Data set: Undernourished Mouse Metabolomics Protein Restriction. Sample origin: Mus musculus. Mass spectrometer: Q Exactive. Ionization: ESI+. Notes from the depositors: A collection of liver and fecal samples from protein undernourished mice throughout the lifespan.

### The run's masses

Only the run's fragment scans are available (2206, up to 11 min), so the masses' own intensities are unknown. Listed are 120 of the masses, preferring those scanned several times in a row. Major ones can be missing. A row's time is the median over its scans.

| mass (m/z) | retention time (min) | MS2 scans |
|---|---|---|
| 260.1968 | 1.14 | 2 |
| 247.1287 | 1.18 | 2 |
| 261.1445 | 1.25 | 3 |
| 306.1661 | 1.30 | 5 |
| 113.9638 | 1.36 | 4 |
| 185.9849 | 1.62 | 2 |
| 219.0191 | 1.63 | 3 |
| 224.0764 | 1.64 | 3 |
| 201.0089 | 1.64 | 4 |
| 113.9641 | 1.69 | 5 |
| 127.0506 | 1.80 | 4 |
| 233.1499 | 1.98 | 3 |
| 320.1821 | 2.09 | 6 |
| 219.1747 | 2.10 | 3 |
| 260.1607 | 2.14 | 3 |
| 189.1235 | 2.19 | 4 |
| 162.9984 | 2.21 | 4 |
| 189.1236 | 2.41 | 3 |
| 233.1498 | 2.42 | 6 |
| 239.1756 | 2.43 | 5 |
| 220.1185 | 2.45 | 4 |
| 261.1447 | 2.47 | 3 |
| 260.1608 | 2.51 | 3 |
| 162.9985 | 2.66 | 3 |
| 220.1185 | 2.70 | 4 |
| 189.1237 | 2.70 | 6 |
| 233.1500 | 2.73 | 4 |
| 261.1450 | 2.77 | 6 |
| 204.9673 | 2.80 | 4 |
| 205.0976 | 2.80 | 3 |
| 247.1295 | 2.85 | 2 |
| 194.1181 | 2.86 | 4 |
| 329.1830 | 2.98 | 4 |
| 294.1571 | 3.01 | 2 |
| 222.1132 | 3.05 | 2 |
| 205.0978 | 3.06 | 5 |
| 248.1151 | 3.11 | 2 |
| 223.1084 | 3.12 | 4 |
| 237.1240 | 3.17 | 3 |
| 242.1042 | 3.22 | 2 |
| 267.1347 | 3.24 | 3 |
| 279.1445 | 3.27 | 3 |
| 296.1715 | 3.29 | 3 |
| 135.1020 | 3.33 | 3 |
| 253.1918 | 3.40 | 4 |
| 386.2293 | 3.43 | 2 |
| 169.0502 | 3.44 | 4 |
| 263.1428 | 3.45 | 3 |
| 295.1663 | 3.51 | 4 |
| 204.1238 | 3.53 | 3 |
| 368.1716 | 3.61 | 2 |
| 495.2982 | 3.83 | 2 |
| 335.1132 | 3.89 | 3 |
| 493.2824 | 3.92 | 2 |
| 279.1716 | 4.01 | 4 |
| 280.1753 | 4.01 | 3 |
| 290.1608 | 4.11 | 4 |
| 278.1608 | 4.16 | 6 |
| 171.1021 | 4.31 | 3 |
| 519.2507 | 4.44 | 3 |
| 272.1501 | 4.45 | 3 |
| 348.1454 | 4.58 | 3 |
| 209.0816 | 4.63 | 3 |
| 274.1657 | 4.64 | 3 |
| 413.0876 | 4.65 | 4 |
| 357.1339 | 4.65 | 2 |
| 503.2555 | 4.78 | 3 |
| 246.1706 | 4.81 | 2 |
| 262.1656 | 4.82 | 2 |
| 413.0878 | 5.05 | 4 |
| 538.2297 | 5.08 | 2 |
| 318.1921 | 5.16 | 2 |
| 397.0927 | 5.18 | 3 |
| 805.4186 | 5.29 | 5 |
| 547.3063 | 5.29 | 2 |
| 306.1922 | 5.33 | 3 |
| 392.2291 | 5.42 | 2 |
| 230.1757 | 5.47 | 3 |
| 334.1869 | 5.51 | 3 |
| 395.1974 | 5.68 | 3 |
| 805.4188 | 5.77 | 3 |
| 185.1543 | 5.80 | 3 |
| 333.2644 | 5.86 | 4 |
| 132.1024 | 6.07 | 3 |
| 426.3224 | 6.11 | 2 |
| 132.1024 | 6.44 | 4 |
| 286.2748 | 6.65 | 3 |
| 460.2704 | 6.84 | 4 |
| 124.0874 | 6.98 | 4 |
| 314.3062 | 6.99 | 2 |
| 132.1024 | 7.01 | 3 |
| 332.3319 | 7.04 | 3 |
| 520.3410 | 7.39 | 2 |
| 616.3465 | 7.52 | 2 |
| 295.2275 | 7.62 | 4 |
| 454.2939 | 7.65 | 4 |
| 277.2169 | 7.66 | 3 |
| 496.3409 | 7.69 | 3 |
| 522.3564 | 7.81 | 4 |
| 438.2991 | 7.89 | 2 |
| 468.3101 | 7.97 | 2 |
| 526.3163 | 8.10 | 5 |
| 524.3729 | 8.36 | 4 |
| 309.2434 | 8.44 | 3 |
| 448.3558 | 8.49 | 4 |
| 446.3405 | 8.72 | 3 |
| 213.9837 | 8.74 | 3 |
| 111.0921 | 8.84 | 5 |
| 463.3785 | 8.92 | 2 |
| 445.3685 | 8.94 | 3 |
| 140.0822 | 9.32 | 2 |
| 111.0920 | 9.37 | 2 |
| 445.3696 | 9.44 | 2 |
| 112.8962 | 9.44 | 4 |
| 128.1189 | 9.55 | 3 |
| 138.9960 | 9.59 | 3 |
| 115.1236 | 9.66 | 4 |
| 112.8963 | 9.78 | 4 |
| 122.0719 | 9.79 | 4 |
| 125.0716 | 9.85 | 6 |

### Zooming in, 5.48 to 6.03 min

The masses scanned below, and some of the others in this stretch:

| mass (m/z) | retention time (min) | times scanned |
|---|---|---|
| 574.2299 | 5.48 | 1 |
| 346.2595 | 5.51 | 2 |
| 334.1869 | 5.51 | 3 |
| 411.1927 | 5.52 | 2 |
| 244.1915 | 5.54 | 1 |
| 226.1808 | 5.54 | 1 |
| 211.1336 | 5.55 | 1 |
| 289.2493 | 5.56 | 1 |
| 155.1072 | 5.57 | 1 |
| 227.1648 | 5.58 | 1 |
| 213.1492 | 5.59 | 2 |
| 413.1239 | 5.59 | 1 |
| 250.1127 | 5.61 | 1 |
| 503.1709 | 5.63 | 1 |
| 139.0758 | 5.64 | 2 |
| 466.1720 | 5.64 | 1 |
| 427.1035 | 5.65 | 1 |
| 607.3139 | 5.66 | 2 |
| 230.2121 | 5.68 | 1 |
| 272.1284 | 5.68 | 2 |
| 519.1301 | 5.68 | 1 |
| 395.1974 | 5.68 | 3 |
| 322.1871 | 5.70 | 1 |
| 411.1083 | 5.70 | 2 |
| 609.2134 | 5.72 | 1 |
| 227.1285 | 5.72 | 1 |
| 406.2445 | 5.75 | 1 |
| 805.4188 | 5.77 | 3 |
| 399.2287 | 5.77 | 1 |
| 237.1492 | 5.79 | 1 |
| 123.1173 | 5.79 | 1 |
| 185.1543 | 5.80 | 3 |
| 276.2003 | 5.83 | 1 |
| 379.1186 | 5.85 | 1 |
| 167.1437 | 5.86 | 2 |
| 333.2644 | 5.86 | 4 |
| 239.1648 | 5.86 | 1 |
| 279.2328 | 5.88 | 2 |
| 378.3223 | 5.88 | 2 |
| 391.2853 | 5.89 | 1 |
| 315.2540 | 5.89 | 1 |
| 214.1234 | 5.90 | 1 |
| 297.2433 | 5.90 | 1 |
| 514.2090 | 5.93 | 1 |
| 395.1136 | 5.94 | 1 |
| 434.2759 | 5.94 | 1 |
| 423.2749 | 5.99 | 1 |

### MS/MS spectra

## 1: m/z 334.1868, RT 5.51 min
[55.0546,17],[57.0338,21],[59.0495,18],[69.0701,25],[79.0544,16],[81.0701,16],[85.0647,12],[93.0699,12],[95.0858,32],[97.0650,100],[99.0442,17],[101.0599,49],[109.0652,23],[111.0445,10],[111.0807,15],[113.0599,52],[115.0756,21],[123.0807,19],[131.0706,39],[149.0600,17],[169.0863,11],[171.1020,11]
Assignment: Likely formula C15H24O7 ([M+NH4]+, ion C15H28NO7+). Estimated probability 0.91.
Structure candidates for C15H24O7 [M+NH4]+, most likely first:
- CC1(C)OCC(C2OC(C)(C)OC2C2OC(C)(C)OC2=O)O1 (0.11)
- other (0.89)
Peak assignments:
- 171.1020: C9H15O3+ (loss of C6H13NO4)
- 169.0863: C9H13O3+ (loss of C6H15NO4)
- 149.0600: C9H9O2+
- 131.0706: C6H11O3+
- 123.0807: C8H11O+
- 115.0756: C6H11O2+
- 113.0599: C6H9O2+
- 111.0807: C7H11O+
- 111.0445: C6H7O2+
- 109.0652: C7H9O+
- 101.0599: C5H9O2+
- 99.0442: C5H7O2+
- 97.0650: C6H9O+
- 95.0858: C7H11+
- 93.0699: C7H9+
- 85.0647: C5H9O+
- 81.0701: C6H9+
- 79.0544: C6H7+
- 69.0701: C5H9+
- 59.0495: C3H7O+
- 57.0338: C3H5O+
- 55.0546: C4H7+

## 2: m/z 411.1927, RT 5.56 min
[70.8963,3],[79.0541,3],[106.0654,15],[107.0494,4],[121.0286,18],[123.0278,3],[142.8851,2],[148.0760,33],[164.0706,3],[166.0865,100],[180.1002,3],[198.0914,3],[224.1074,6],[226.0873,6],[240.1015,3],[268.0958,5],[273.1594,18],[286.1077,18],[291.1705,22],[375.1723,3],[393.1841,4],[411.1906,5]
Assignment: Likely formula C23H26N2O5 ([M+H]+, ion C23H27N2O5+). Estimated probability 0.85. Likely class: Benzene and substituted derivatives.
Peak assignments:
- 411.1906: C23H27N2O5+ (precursor)
- 291.1705: C16H23N2O3+ (loss of C7H4O2)
- 286.1077: C16H16NO4+ (loss of C7H11NO)
- 273.1594: C16H21N2O2+ (loss of C7H6O3)
- 226.0873: C14H12NO2+ (loss of C9H15NO3)
- 224.1074: C15H14NO+ (loss of C8H13NO4)
- 166.0865: C9H12NO2+
- 148.0760: C9H10NO+
- 121.0286: C7H5O2+
- 107.0494: C7H7O+
- 106.0654: C7H8N+

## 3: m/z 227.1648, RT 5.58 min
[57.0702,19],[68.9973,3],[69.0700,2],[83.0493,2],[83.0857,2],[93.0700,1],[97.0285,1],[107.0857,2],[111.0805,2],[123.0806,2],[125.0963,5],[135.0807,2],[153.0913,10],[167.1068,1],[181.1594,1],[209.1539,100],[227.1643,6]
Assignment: Ion formula C13H23O3+; adduct and structure open. Estimated probability 1.00.
Peak assignments:
- 227.1643: C13H23O3+ (precursor)
- 209.1539: C13H21O2+ (loss of H2O)
- 153.0913: C9H13O2+ (loss of C4H10O)
- 125.0963: C8H13O+ (loss of C5H10O2)
- 57.0702: C4H9+ (loss of C9H14O3)

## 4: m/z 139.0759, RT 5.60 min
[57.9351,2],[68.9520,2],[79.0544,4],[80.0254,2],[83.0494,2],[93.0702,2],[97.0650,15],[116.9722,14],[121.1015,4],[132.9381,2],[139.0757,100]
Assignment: Likely formula C8H10O2 ([M+H]+, ion C8H11O2+). Estimated probability 0.96.
Structure candidates for C8H10O2 [M+H]+, most likely first:
- 3-Acetyl-2,5-dimethylfuran, CC(=O)c1cc(C)oc1C (0.46)
- 3-methylbicyclo[2.2.1]heptane-2,5-dione, CC1C(=O)C2CC(=O)C1C2 (0.06)
- other (0.48)
Peak assignments:
- 139.0757: C8H11O2+ (precursor)
- 97.0650: C6H9O+ (loss of C2H2O)
- 93.0702: C7H9+ (loss of CH2O2)
- 83.0494: C5H7O+ (loss of C3H4O)
- 80.0254: C5H4O+•
- 79.0544: C6H7+ (loss of C2H4O2)

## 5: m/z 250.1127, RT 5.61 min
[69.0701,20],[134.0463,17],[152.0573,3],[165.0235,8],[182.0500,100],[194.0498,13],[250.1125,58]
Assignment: Likely formula C11H15N5S ([M+H]+, ion C11H16N5S+). Estimated probability 0.96.
Structure candidates for C11H15N5S [M+H]+, most likely first:
- N-(3-methylbut-2-enyl)-2-methylsulfanyl-7H-purin-6-amine, CSc1nc(NCC=C(C)C)c2[nH]cnc2n1 (0.34)
- other (0.66)
Peak assignments:
- 250.1125: C11H16N5S+ (precursor)
- 194.0498: C7H8N5S+ (loss of C4H8)
- 182.0500: C6H8N5S+ (loss of C5H8)
- 165.0235: C6H5N4S+ (loss of C5H11N)
- 134.0463: C5H4N5+ (loss of C6H12S)
- 69.0701: C5H9+ (loss of C6H7N5S)

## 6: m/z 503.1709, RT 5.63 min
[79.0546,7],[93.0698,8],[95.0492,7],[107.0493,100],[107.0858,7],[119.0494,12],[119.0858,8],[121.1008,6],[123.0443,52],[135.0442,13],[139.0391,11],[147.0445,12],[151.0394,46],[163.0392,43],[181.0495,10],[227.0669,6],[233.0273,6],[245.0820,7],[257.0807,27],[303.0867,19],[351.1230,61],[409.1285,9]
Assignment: Likely formula C29H26O8 ([M+H]+, ion C29H27O8+). Estimated probability 0.95. Likely class: Diarylheptanoids.
Peak assignments:
- 409.1285: C23H21O7+ (loss of C6H6O)
- 351.1230: C21H19O5+ (loss of C8H8O3)
- 303.0867: C16H15O6+
- 257.0807: C15H13O4+
- 245.0820: C14H13O4+
- 181.0495: C9H9O4+
- 163.0392: C9H7O3+
- 151.0394: C8H7O3+
- 147.0445: C9H7O2+
- 139.0391: C7H7O3+
- 135.0442: C8H7O2+
- 123.0443: C7H7O2+
- 121.1008: C9H13+
- 119.0858: C9H11+
- 119.0494: C8H7O+
- 107.0858: C8H11+
- 107.0493: C7H7O+
- 95.0492: C6H7O+
- 93.0698: C7H9+
- 79.0546: C6H7+

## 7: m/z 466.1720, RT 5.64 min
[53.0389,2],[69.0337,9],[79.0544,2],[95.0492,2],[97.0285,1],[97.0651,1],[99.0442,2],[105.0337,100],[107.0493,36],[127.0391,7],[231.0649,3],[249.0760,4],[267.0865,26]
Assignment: Likely formula C22H24O10 ([M+NH4]+, ion C22H28NO10+). Estimated probability 0.93.
Peak assignments:
- 267.0865: C13H15O6+ (loss of C9H13NO4)
- 127.0391: C6H7O3+
- 107.0493: C7H7O+
- 105.0337: C7H5O+
- 69.0337: C4H5O+

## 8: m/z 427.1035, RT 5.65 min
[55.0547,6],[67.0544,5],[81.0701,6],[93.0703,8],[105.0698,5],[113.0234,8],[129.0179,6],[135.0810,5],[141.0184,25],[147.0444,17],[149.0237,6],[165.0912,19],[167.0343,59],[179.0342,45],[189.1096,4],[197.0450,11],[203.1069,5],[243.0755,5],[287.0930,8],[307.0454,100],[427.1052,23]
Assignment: Likely formula C22H18O9 ([M+H]+, ion C22H19O9+). Estimated probability 0.84.
Peak assignments:
- 427.1052: C22H19O9+ (precursor)
- 307.0454: C14H11O8+ (loss of C8H8O)
- 287.0930: C16H15O5+ (loss of C6H4O4)
- 197.0450: C9H9O5+
- 179.0342: C9H7O4+
- 167.0343: C8H7O4+
- 165.0912: C10H13O2+
- 149.0237: C8H5O3+
- 147.0444: C9H7O2+
- 141.0184: C6H5O4+
- 135.0810: C9H11O+
- 129.0179: C5H5O4+
- 113.0234: C5H5O3+
- 105.0698: C8H9+
- 93.0703: C7H9+
- 81.0701: C6H9+
- 67.0544: C5H7+
- 55.0547: C4H7+

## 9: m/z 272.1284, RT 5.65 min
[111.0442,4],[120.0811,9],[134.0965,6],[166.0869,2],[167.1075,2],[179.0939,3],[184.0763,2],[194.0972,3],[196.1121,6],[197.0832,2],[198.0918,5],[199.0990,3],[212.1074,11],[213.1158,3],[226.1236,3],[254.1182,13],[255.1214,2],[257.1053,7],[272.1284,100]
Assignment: Ion formula C16H18NO3+; adduct and structure open. Estimated probability 0.99.
Peak assignments:
- 272.1284: C16H18NO3+ (precursor)
- 257.1053: C15H15NO3+•
- 254.1182: C16H16NO2+ (loss of H2O)
- 226.1236: C15H16NO+ (loss of CH2O2)
- 213.1158: C14H15NO+•
- 212.1074: C14H14NO+ (loss of C2H4O2)
- 199.0990: C13H13NO+•
- 198.0918: C13H12NO+ (loss of C3H6O2)
- 197.0832: C13H11NO+•
- 196.1121: C14H14N+ (loss of C2H4O3)
- 194.0972: C14H12N+ (loss of C2H6O3)
- 184.0763: C12H10NO+ (loss of C4H8O2)
- 179.0939: C10H13NO2+•
- 167.1075: C10H15O2+ (loss of C6H3NO)
- 166.0869: C9H12NO2+ (loss of C7H6O)
- 134.0965: C9H12N+ (loss of C7H6O3)
- 120.0811: C8H10N+ (loss of C8H8O3)
- 111.0442: C6H7O2+ (loss of C10H11NO)

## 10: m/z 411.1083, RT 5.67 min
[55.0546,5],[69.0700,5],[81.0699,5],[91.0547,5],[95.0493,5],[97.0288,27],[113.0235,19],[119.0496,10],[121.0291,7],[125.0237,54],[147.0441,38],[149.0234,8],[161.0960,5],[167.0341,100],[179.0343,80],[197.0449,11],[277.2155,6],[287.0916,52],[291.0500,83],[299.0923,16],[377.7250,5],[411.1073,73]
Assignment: Likely formula C22H18O8 ([M+H]+, ion C22H19O8+). Estimated probability 0.96.
Peak assignments:
- 411.1073: C22H19O8+ (precursor)
- 299.0923: C17H15O5+ (loss of C5H4O3)
- 291.0500: C14H11O7+ (loss of C8H8O)
- 287.0916: C16H15O5+ (loss of C6H4O3)
- 197.0449: C9H9O5+
- 179.0343: C9H7O4+
- 167.0341: C8H7O4+
- 161.0960: C11H13O+
- 149.0234: C8H5O3+
- 147.0441: C9H7O2+
- 125.0237: C6H5O3+
- 121.0291: C7H5O2+
- 119.0496: C8H7O+
- 113.0235: C5H5O3+
- 97.0288: C5H5O2+
- 95.0493: C6H7O+
- 91.0547: C7H7+
- 81.0699: C6H9+
- 69.0700: C5H9+
- 55.0546: C4H7+

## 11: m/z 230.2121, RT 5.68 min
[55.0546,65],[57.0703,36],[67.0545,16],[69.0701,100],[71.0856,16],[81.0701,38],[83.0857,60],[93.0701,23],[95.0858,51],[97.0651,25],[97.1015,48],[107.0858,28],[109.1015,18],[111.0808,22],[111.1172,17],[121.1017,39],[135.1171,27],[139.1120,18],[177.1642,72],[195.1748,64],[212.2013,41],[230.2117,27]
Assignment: Ion formula C13H28NO2+; adduct and structure open. Estimated probability 0.99. Likely class: Fatty Acyls.
Peak assignments:
- 230.2117: C13H28NO2+ (precursor)
- 212.2013: C13H26NO+ (loss of H2O)
- 195.1748: C13H23O+ (loss of H2O + NH3)
- 177.1642: C13H21+ (loss of 2 H2O + NH3)
- 135.1171: C10H15+
- 121.1017: C9H13+
- 111.1172: C8H15+ (loss of C5H13NO2)
- 111.0808: C7H11O+
- 109.1015: C8H13+
- 107.0858: C8H11+
- 97.1015: C7H13+ (loss of C6H15NO2)
- 97.0651: C6H9O+
- 95.0858: C7H11+
- 93.0701: C7H9+
- 83.0857: C6H11+ (loss of C7H17NO2)
- 81.0701: C6H9+
- 71.0856: C5H11+ (loss of C8H17NO2)
- 69.0701: C5H9+ (loss of C8H19NO2)
- 67.0545: C5H7+
- 57.0703: C4H9+ (loss of C9H19NO2)
- 55.0546: C4H7+ (loss of C9H21NO2)

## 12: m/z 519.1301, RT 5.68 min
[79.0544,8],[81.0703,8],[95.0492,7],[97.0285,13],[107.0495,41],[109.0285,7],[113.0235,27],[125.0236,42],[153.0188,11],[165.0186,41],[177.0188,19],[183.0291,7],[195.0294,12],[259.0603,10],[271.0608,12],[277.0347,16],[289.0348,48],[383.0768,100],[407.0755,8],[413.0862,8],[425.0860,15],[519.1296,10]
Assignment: Likely formula C28H22O10 ([M+H]+, ion C28H23O10+). Estimated probability 0.88.
Peak assignments:
- 519.1296: C28H23O10+ (precursor)
- 425.0860: C22H17O9+ (loss of C6H6O)
- 413.0862: C21H17O9+ (loss of C7H6O)
- 407.0755: C22H15O8+ (loss of C6H8O2)
- 383.0768: C20H15O8+ (loss of C8H8O2)
- 289.0348: C14H9O7+
- 277.0347: C13H9O7+
- 271.0608: C15H11O5+
- 259.0603: C14H11O5+
- 195.0294: C9H7O5+
- 183.0291: C8H7O5+
- 177.0188: C9H5O4+
- 165.0186: C8H5O4+
- 153.0188: C7H5O4+
- 125.0236: C6H5O3+
- 113.0235: C5H5O3+
- 109.0285: C6H5O2+
- 107.0495: C7H7O+
- 97.0285: C5H5O2+
- 95.0492: C6H7O+
- 81.0703: C6H9+
- 79.0544: C6H7+

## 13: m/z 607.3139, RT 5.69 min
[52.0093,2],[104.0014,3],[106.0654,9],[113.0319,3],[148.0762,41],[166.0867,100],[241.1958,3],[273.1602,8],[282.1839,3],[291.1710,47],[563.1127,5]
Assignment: Likely formula C33H42N4O7 ([M+H]+, ion C33H43N4O7+). Estimated probability 0.94.
Peak assignments:
- 291.1710: C16H23N2O3+
- 273.1602: C16H21N2O2+
- 166.0867: C9H12NO2+
- 148.0762: C9H10NO+
- 106.0654: C7H8N+

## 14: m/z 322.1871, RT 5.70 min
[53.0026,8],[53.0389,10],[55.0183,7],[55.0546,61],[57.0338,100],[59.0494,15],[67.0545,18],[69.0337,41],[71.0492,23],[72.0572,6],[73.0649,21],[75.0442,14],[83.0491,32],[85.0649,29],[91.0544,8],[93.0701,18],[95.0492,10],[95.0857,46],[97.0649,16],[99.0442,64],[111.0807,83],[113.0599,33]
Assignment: Likely formula C14H24O7 ([M+NH4]+, ion C14H28NO7+). Estimated probability 0.97.
Structure candidates for C14H24O7 [M+NH4]+, most likely first:
- OCC(COCC1CO1)(COCC1CO1)COCC1CO1 (0.07)
- 1,2,4-tris(oxiran-2-ylmethoxy)pentan-3-ol, CC(OCC1CO1)C(O)C(COCC1CO1)OCC1CO1 (0.03)
- other (0.90)
Peak assignments:
- 113.0599: C6H9O2+
- 111.0807: C7H11O+
- 99.0442: C5H7O2+
- 97.0649: C6H9O+
- 95.0857: C7H11+
- 95.0492: C6H7O+
- 93.0701: C7H9+
- 91.0544: C7H7+
- 85.0649: C5H9O+
- 83.0491: C5H7O+
- 75.0442: C3H7O2+
- 73.0649: C4H9O+
- 71.0492: C4H7O+
- 69.0337: C4H5O+
- 67.0545: C5H7+
- 59.0494: C3H7O+
- 57.0338: C3H5O+
- 55.0546: C4H7+
- 55.0183: C3H3O+
- 53.0389: C4H5+
- 53.0026: C3HO+

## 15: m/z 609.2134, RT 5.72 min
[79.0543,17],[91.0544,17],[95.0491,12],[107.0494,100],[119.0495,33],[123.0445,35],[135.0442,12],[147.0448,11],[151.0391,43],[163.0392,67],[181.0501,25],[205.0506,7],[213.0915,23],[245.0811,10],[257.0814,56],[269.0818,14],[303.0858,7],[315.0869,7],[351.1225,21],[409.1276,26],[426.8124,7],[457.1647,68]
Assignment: Likely formula C36H32O9 ([M+H]+, ion C36H33O9+). Estimated probability 0.92.
Peak assignments:
- 457.1647: C28H25O6+ (loss of C8H8O3)
- 409.1276: C23H21O7+
- 351.1225: C21H19O5+
- 315.0869: C17H15O6+
- 303.0858: C16H15O6+
- 269.0818: C16H13O4+
- 257.0814: C15H13O4+
- 245.0811: C14H13O4+
- 213.0915: C14H13O2+
- 205.0506: C11H9O4+
- 181.0501: C9H9O4+
- 163.0392: C9H7O3+
- 151.0391: C8H7O3+
- 147.0448: C9H7O2+
- 135.0442: C8H7O2+
- 123.0445: C7H7O2+
- 119.0495: C8H7O+
- 107.0494: C7H7O+
- 95.0491: C6H7O+
- 91.0544: C7H7+
- 79.0543: C6H7+

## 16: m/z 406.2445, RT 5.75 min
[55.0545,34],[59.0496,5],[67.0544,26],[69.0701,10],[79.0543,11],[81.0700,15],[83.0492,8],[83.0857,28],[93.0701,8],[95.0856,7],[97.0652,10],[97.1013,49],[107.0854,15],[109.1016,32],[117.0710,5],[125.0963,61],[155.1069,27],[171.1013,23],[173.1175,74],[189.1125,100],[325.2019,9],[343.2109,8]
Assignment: Likely formula C19H32O8 ([M+NH4]+, ion C19H36NO8+). Estimated probability 0.98.
Structure candidates for C19H32O8 [M+NH4]+, most likely first:
- 9-(8-carboxyoctanoyloxymethoxy)-9-oxononanoic acid, O=C(O)CCCCCCCC(=O)OCOC(=O)CCCCCCCC(=O)O (0.20)
- O=C(O)CCCCCCCC(=O)OC(CCCCCCCC(=O)O)C(=O)O (in silico) (0.03)
- other (0.77)
Peak assignments:
- 343.2109: C18H31O6+ (loss of CH5NO2)
- 325.2019: C18H29O5+
- 189.1125: C9H17O4+
- 173.1175: C9H17O3+
- 171.1013: C9H15O3+
- 155.1069: C9H15O2+
- 125.0963: C8H13O+
- 117.0710: C9H9+
- 109.1016: C8H13+
- 107.0854: C8H11+
- 97.1013: C7H13+
- 97.0652: C6H9O+
- 95.0856: C7H11+
- 93.0701: C7H9+
- 83.0857: C6H11+
- 83.0492: C5H7O+
- 81.0700: C6H9+
- 79.0543: C6H7+
- 69.0701: C5H9+
- 67.0544: C5H7+
- 59.0496: C3H7O+
- 55.0545: C4H7+

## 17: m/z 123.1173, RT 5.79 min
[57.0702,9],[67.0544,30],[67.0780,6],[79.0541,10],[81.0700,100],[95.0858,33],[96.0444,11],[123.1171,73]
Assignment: Ion formula C9H15+; adduct and structure open. Estimated probability 1.00.
Peak assignments:
- 123.1171: C9H15+ (precursor)
- 95.0858: C7H11+ (loss of C2H4)
- 81.0700: C6H9+ (loss of C3H6)
- 79.0541: C6H7+ (loss of C3H8)
- 67.0544: C5H7+ (loss of C4H8)
- 57.0702: C4H9+ (loss of C5H6)

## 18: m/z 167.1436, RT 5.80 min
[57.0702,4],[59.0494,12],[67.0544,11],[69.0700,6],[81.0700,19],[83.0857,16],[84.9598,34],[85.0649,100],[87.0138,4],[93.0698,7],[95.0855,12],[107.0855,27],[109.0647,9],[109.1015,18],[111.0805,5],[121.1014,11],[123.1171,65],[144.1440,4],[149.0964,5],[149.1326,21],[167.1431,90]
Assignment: Ion formula C11H19O+; adduct and structure open. Estimated probability 1.00.
Peak assignments:
- 167.1431: C11H19O+ (precursor)
- 149.1326: C11H17+ (loss of H2O)
- 123.1171: C9H15+ (loss of C2H4O)
- 121.1014: C9H13+ (loss of C2H6O)
- 111.0805: C7H11O+ (loss of C4H8)
- 109.1015: C8H13+ (loss of C3H6O)
- 109.0647: C7H9O+ (loss of C4H10)
- 107.0855: C8H11+ (loss of C3H8O)
- 95.0855: C7H11+ (loss of C4H8O)
- 93.0698: C7H9+ (loss of C4H10O)
- 85.0649: C5H9O+ (loss of C6H10)
- 83.0857: C6H11+ (loss of C5H8O)
- 81.0700: C6H9+ (loss of C5H10O)
- 69.0700: C5H9+ (loss of C6H10O)
- 67.0544: C5H7+ (loss of C6H12O)
- 59.0494: C3H7O+ (loss of C8H12)

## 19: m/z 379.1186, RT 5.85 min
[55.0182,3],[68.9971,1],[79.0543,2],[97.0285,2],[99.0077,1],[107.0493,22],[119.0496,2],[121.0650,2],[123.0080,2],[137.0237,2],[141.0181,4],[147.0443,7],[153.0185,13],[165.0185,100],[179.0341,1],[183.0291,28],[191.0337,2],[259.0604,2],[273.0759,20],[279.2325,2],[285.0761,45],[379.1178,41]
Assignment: Likely formula C22H18O6 ([M+H]+, ion C22H19O6+). Estimated probability 0.99. Likely class: Diarylheptanoids.
Structure candidates for C22H18O6 [M+H]+, most likely first:
- Phelligrin A, O=C1CC(c2ccc(O)cc2)Oc2cc(O)c(Cc3ccccc3O)c(O)c21 (0.13)
- O=C1CC(c2ccc(O)cc2)Oc2c(Cc3ccccc3O)c(O)cc(O)c21 (in silico) (0.04)
- other (0.83)
Peak assignments:
- 379.1178: C22H19O6+ (precursor)
- 285.0761: C16H13O5+ (loss of C6H6O)
- 273.0759: C15H13O5+ (loss of C7H6O)
- 183.0291: C8H7O5+ (loss of C14H12O)
- 165.0185: C8H5O4+
- 153.0185: C7H5O4+
- 147.0443: C9H7O2+
- 107.0493: C7H7O+

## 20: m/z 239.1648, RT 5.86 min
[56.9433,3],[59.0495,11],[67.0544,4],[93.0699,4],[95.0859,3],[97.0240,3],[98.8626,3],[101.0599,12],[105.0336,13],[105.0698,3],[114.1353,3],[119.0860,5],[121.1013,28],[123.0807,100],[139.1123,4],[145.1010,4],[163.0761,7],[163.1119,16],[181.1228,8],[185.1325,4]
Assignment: Likely formula C14H22O3 ([M+H]+, ion C14H23O3+). Estimated probability 0.83.
Peak assignments:
- 181.1228: C11H17O2+ (loss of C3H6O)
- 163.1119: C11H15O+ (loss of C3H8O2)
- 139.1123: C9H15O+ (loss of C5H8O2)
- 123.0807: C8H11O+ (loss of C6H12O2)
- 121.1013: C9H13+ (loss of C5H10O3)
- 119.0860: C9H11+ (loss of C5H12O3)
- 105.0336: C7H5O+
- 101.0599: C5H9O2+ (loss of C9H14O)
- 93.0699: C7H9+ (loss of C7H14O3)
- 59.0495: C3H7O+ (loss of C11H16O2)

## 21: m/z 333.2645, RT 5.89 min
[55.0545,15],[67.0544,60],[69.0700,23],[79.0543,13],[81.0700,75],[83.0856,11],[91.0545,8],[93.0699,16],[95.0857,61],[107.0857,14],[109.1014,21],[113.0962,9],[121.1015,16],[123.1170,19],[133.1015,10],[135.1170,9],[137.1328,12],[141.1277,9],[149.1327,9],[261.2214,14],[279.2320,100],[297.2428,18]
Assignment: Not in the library, but it fragments like 13,14-dihydro Prostaglandin F1-alpha (CCCCCC(O)CCC1C(O)CC(O)C1CCCCCCC(=O)O) offset by -26.0157 = -C2H2. So [M+H]+ of C18H36O5. Suggests C2H2 fewer. Treat the relationship as a lead only.
Peak assignments:
- 297.2428: C18H33O3+ (loss of 2 H2O)
- 279.2320: C18H31O2+ (loss of 3 H2O)
- 261.2214: C18H29O+
- 149.1327: C11H17+
- 137.1328: C10H17+
- 135.1170: C10H15+
- 133.1015: C10H13+
- 123.1170: C9H15+
- 121.1015: C9H13+
- 109.1014: C8H13+
- 107.0857: C8H11+
- 95.0857: C7H11+
- 93.0699: C7H9+
- 91.0545: C7H7+
- 83.0856: C6H11+
- 81.0700: C6H9+
- 79.0543: C6H7+
- 69.0700: C5H9+
- 67.0544: C5H7+
- 55.0545: C4H7+

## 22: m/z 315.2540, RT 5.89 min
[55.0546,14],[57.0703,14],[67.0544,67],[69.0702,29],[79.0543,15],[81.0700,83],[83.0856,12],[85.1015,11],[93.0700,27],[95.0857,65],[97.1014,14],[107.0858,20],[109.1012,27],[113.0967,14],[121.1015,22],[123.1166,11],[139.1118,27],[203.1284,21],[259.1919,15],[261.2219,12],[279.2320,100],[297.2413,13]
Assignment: Elutes with scan 21, and the two masses fit one molecule, C18H36O5, as [M+H]+ there and [M+H-H2O]+ here. Without that clue: Tentatively the lipid FA 18:1;O2 (C18H34O4, [M+H]+). Estimated probability 0.54.
Peak assignments:
- 279.2320: C18H31O2+ (loss of 2 H2O)
- 261.2219: C18H29O+ (loss of 3 H2O)
- 259.1919: C14H27O4+ (loss of C4H8)
- 203.1284: C10H19O4+ (loss of C8H16)
- 139.1118: C9H15O+ (loss of C9H20O3)
- 123.1166: C9H15+ (loss of C9H20O4)
- 121.1015: C9H13+
- 113.0967: C7H13O+
- 109.1012: C8H13+
- 107.0858: C8H11+
- 97.1014: C7H13+
- 95.0857: C7H11+
- 93.0700: C7H9+
- 85.1015: C6H13+
- 83.0856: C6H11+
- 81.0700: C6H9+
- 79.0543: C6H7+
- 69.0702: C5H9+
- 67.0544: C5H7+
- 57.0703: C4H9+
- 55.0546: C4H7+

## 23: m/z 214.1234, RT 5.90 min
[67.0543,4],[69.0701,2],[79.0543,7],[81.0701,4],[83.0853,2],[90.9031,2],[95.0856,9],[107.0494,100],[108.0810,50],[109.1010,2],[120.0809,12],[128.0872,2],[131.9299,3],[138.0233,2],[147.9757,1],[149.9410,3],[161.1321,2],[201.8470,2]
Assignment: Likely formula C14H15NO ([M+H]+, ion C14H16NO+). Estimated probability 0.99.
Structure candidates for C14H15NO [M+H]+, most likely first:
- 2-[(4-methylanilino)methyl]phenol, Cc1ccc(NCc2ccccc2O)cc1 (0.25)
- 2-[(2-amino-3-methylphenyl)methyl]phenol, Cc1cccc(Cc2ccccc2O)c1N (0.03)
- other (0.72)
Peak assignments:
- 120.0809: C8H10N+ (loss of C6H6O)
- 108.0810: C7H10N+ (loss of C7H6O)
- 107.0494: C7H7O+ (loss of C7H9N)
- 95.0856: C7H11+ (loss of C7H5NO)
- 81.0701: C6H9+ (loss of C8H7NO)
- 79.0543: C6H7+ (loss of C8H9NO)
- 67.0543: C5H7+ (loss of C9H9NO)

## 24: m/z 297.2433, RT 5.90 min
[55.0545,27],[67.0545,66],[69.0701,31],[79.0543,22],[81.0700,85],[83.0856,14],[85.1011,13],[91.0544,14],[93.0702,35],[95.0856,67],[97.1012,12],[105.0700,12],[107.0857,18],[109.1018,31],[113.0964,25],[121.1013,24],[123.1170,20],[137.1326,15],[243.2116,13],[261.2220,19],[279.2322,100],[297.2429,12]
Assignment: Elutes with scan 22, and together they fit one molecule, C18H34O4, as [M+H]+ there and [M+H-H2O]+ here. The ion is then C18H33O3+.
Peak assignments:
- 297.2429: C18H33O3+ (precursor)
- 279.2322: C18H31O2+ (loss of H2O)
- 261.2220: C18H29O+ (loss of 2 H2O)
- 243.2116: C18H27+ (loss of 3 H2O)
- 137.1326: C10H17+ (loss of C8H16O3)
- 123.1170: C9H15+ (loss of C9H18O3)
- 121.1013: C9H13+ (loss of C9H20O3)
- 113.0964: C7H13O+ (loss of C11H20O2)
- 109.1018: C8H13+ (loss of C10H20O3)
- 107.0857: C8H11+ (loss of C10H22O3)
- 105.0700: C8H9+
- 97.1012: C7H13+
- 95.0856: C7H11+
- 93.0702: C7H9+
- 91.0544: C7H7+
- 85.1011: C6H13+
- 83.0856: C6H11+
- 81.0700: C6H9+
- 79.0543: C6H7+
- 69.0701: C5H9+
- 67.0545: C5H7+
- 55.0545: C4H7+

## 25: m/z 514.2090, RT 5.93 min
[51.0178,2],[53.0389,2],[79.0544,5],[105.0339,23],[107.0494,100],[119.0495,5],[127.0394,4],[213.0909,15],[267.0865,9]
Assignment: Likely formula C27H28O9 ([M+NH4]+, ion C27H32NO9+). Estimated probability 0.99. Likely class: Organooxygen compounds.
Peak assignments:
- 267.0865: C13H15O6+
- 213.0909: C14H13O2+
- 119.0495: C8H7O+
- 107.0494: C7H7O+
- 105.0339: C7H5O+
- 79.0544: C6H7+

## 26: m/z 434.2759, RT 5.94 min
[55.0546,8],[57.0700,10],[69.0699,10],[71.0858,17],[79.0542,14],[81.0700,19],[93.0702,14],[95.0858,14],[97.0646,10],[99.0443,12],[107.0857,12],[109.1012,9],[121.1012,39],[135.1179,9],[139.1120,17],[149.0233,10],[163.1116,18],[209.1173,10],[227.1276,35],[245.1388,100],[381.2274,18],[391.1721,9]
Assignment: Likely formula C21H36O8 ([M+NH4]+, ion C21H40NO8+). Estimated probability 0.93.
Peak assignments:
- 381.2274: C21H33O6+ (loss of 2 H2O + NH3)
- 245.1388: C12H21O5+ (loss of C9H19NO3)
- 227.1276: C12H19O4+
- 209.1173: C12H17O3+
- 163.1116: C11H15O+
- 149.0233: C8H5O3+
- 139.1120: C9H15O+
- 135.1179: C10H15+
- 121.1012: C9H13+
- 109.1012: C8H13+
- 107.0857: C8H11+
- 99.0443: C5H7O2+
- 97.0646: C6H9O+
- 95.0858: C7H11+
- 93.0702: C7H9+
- 81.0700: C6H9+
- 79.0542: C6H7+
- 71.0858: C5H11+
- 69.0699: C5H9+
- 57.0700: C4H9+
- 55.0546: C4H7+

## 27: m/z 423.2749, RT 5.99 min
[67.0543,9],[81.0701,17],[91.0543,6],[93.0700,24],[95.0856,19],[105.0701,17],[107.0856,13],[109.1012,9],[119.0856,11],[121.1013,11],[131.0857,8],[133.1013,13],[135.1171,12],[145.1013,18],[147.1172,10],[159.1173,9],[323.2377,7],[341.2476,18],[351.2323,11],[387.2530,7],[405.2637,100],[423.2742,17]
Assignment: Likely formula C24H38O6 ([M+H]+, ion C24H39O6+). Estimated probability 0.93.
Peak assignments:
- 423.2742: C24H39O6+ (precursor)
- 405.2637: C24H37O5+ (loss of H2O)
- 387.2530: C24H35O4+ (loss of 2 H2O)
- 351.2323: C24H31O2+
- 341.2476: C23H33O2+
- 323.2377: C23H31O+
- 159.1173: C12H15+
- 147.1172: C11H15+
- 145.1013: C11H13+
- 135.1171: C10H15+
- 133.1013: C10H13+
- 131.0857: C10H11+
- 121.1013: C9H13+
- 119.0856: C9H11+
- 109.1012: C8H13+
- 107.0856: C8H11+
- 105.0701: C8H9+
- 95.0856: C7H11+
- 93.0700: C7H9+
- 91.0543: C7H7+
- 81.0701: C6H9+
- 67.0543: C5H7+

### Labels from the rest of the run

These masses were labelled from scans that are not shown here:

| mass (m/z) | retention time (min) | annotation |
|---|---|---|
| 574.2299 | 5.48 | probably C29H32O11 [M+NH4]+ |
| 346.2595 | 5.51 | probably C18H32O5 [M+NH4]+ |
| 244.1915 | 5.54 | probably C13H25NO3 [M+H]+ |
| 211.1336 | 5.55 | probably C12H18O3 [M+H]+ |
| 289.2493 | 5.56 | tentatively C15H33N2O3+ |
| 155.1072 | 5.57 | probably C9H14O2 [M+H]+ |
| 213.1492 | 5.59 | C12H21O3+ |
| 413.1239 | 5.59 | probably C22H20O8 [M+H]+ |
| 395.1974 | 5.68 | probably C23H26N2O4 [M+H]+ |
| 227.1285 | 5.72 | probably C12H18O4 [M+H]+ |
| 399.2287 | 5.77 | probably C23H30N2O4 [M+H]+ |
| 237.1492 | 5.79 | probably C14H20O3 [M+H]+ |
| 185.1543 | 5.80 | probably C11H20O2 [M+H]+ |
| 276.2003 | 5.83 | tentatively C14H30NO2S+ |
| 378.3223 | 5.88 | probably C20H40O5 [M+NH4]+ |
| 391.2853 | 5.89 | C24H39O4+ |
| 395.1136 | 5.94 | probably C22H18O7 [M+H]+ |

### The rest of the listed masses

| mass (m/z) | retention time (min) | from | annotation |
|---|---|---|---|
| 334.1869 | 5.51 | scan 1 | probably C15H24O7 [M+NH4]+ |
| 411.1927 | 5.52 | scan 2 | probably C23H26N2O5 [M+H]+ |
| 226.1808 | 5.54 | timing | probably [M+H-H2O]+ of the molecule that gives 244.1915 (C13H25NO3) |
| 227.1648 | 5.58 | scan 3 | C13H23O3+ |
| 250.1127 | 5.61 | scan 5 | probably C11H15N5S [M+H]+ |
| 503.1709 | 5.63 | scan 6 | probably C29H26O8 [M+H]+ |
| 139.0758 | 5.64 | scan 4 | probably C8H10O2 [M+H]+ |
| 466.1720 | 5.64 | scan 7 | probably C22H24O10 [M+NH4]+ |
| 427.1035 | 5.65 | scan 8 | probably C22H18O9 [M+H]+ |
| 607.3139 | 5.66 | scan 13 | probably C33H42N4O7 [M+H]+ |
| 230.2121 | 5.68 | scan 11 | C13H28NO2+ |
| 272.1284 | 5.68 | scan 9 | C16H18NO3+ |
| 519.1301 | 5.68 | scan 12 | probably C28H22O10 [M+H]+ |
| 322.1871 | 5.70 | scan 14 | probably C14H24O7 [M+NH4]+ |
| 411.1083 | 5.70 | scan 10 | probably C22H18O8 [M+H]+ |
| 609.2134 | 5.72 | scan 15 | probably C36H32O9 [M+H]+ |
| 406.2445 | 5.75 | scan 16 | probably C19H32O8 [M+NH4]+ |
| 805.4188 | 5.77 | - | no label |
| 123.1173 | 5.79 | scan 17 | C9H15+ |
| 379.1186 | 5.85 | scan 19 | probably C22H18O6 [M+H]+ |
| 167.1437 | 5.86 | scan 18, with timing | probably [M+H-H2O]+ of the molecule that gives 185.1543 (C11H20O2) |
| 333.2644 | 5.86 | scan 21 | probably C18H36O5 [M+H]+ |
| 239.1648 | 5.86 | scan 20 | probably C14H22O3 [M+H]+ |
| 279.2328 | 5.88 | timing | probably [M+H-2H2O]+ of the molecule that gives 315.2540 (tentatively FA 18:1;O2) |
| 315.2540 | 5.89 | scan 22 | tentatively FA 18:1;O2, C18H34O4 [M+H]+ |
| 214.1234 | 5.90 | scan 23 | probably C14H15NO [M+H]+ |
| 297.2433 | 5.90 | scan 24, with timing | probably [M+H-H2O]+ of the molecule that gives 315.2540 (tentatively FA 18:1;O2) |
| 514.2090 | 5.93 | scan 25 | probably C27H28O9 [M+NH4]+ |
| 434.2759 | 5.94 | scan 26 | probably C21H36O8 [M+NH4]+ |
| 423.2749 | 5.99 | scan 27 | probably C24H38O6 [M+H]+ |

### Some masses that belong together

- At 5.54 min, 2 masses probably come from one molecule, C13H25NO3: 244.1915 [M+H]+ and 226.1808 [M+H-H2O]+.
- At 5.80 min, 2 masses probably come from one molecule, C11H20O2: 185.1543 [M+H]+ and 167.1437 [M+H-H2O]+.
- At 5.89 min, 3 masses probably come from one molecule, tentatively FA 18:1;O2 (C18H34O4): 315.2540 [M+H]+, 297.2433 [M+H-H2O]+ and 279.2328 [M+H-2H2O]+.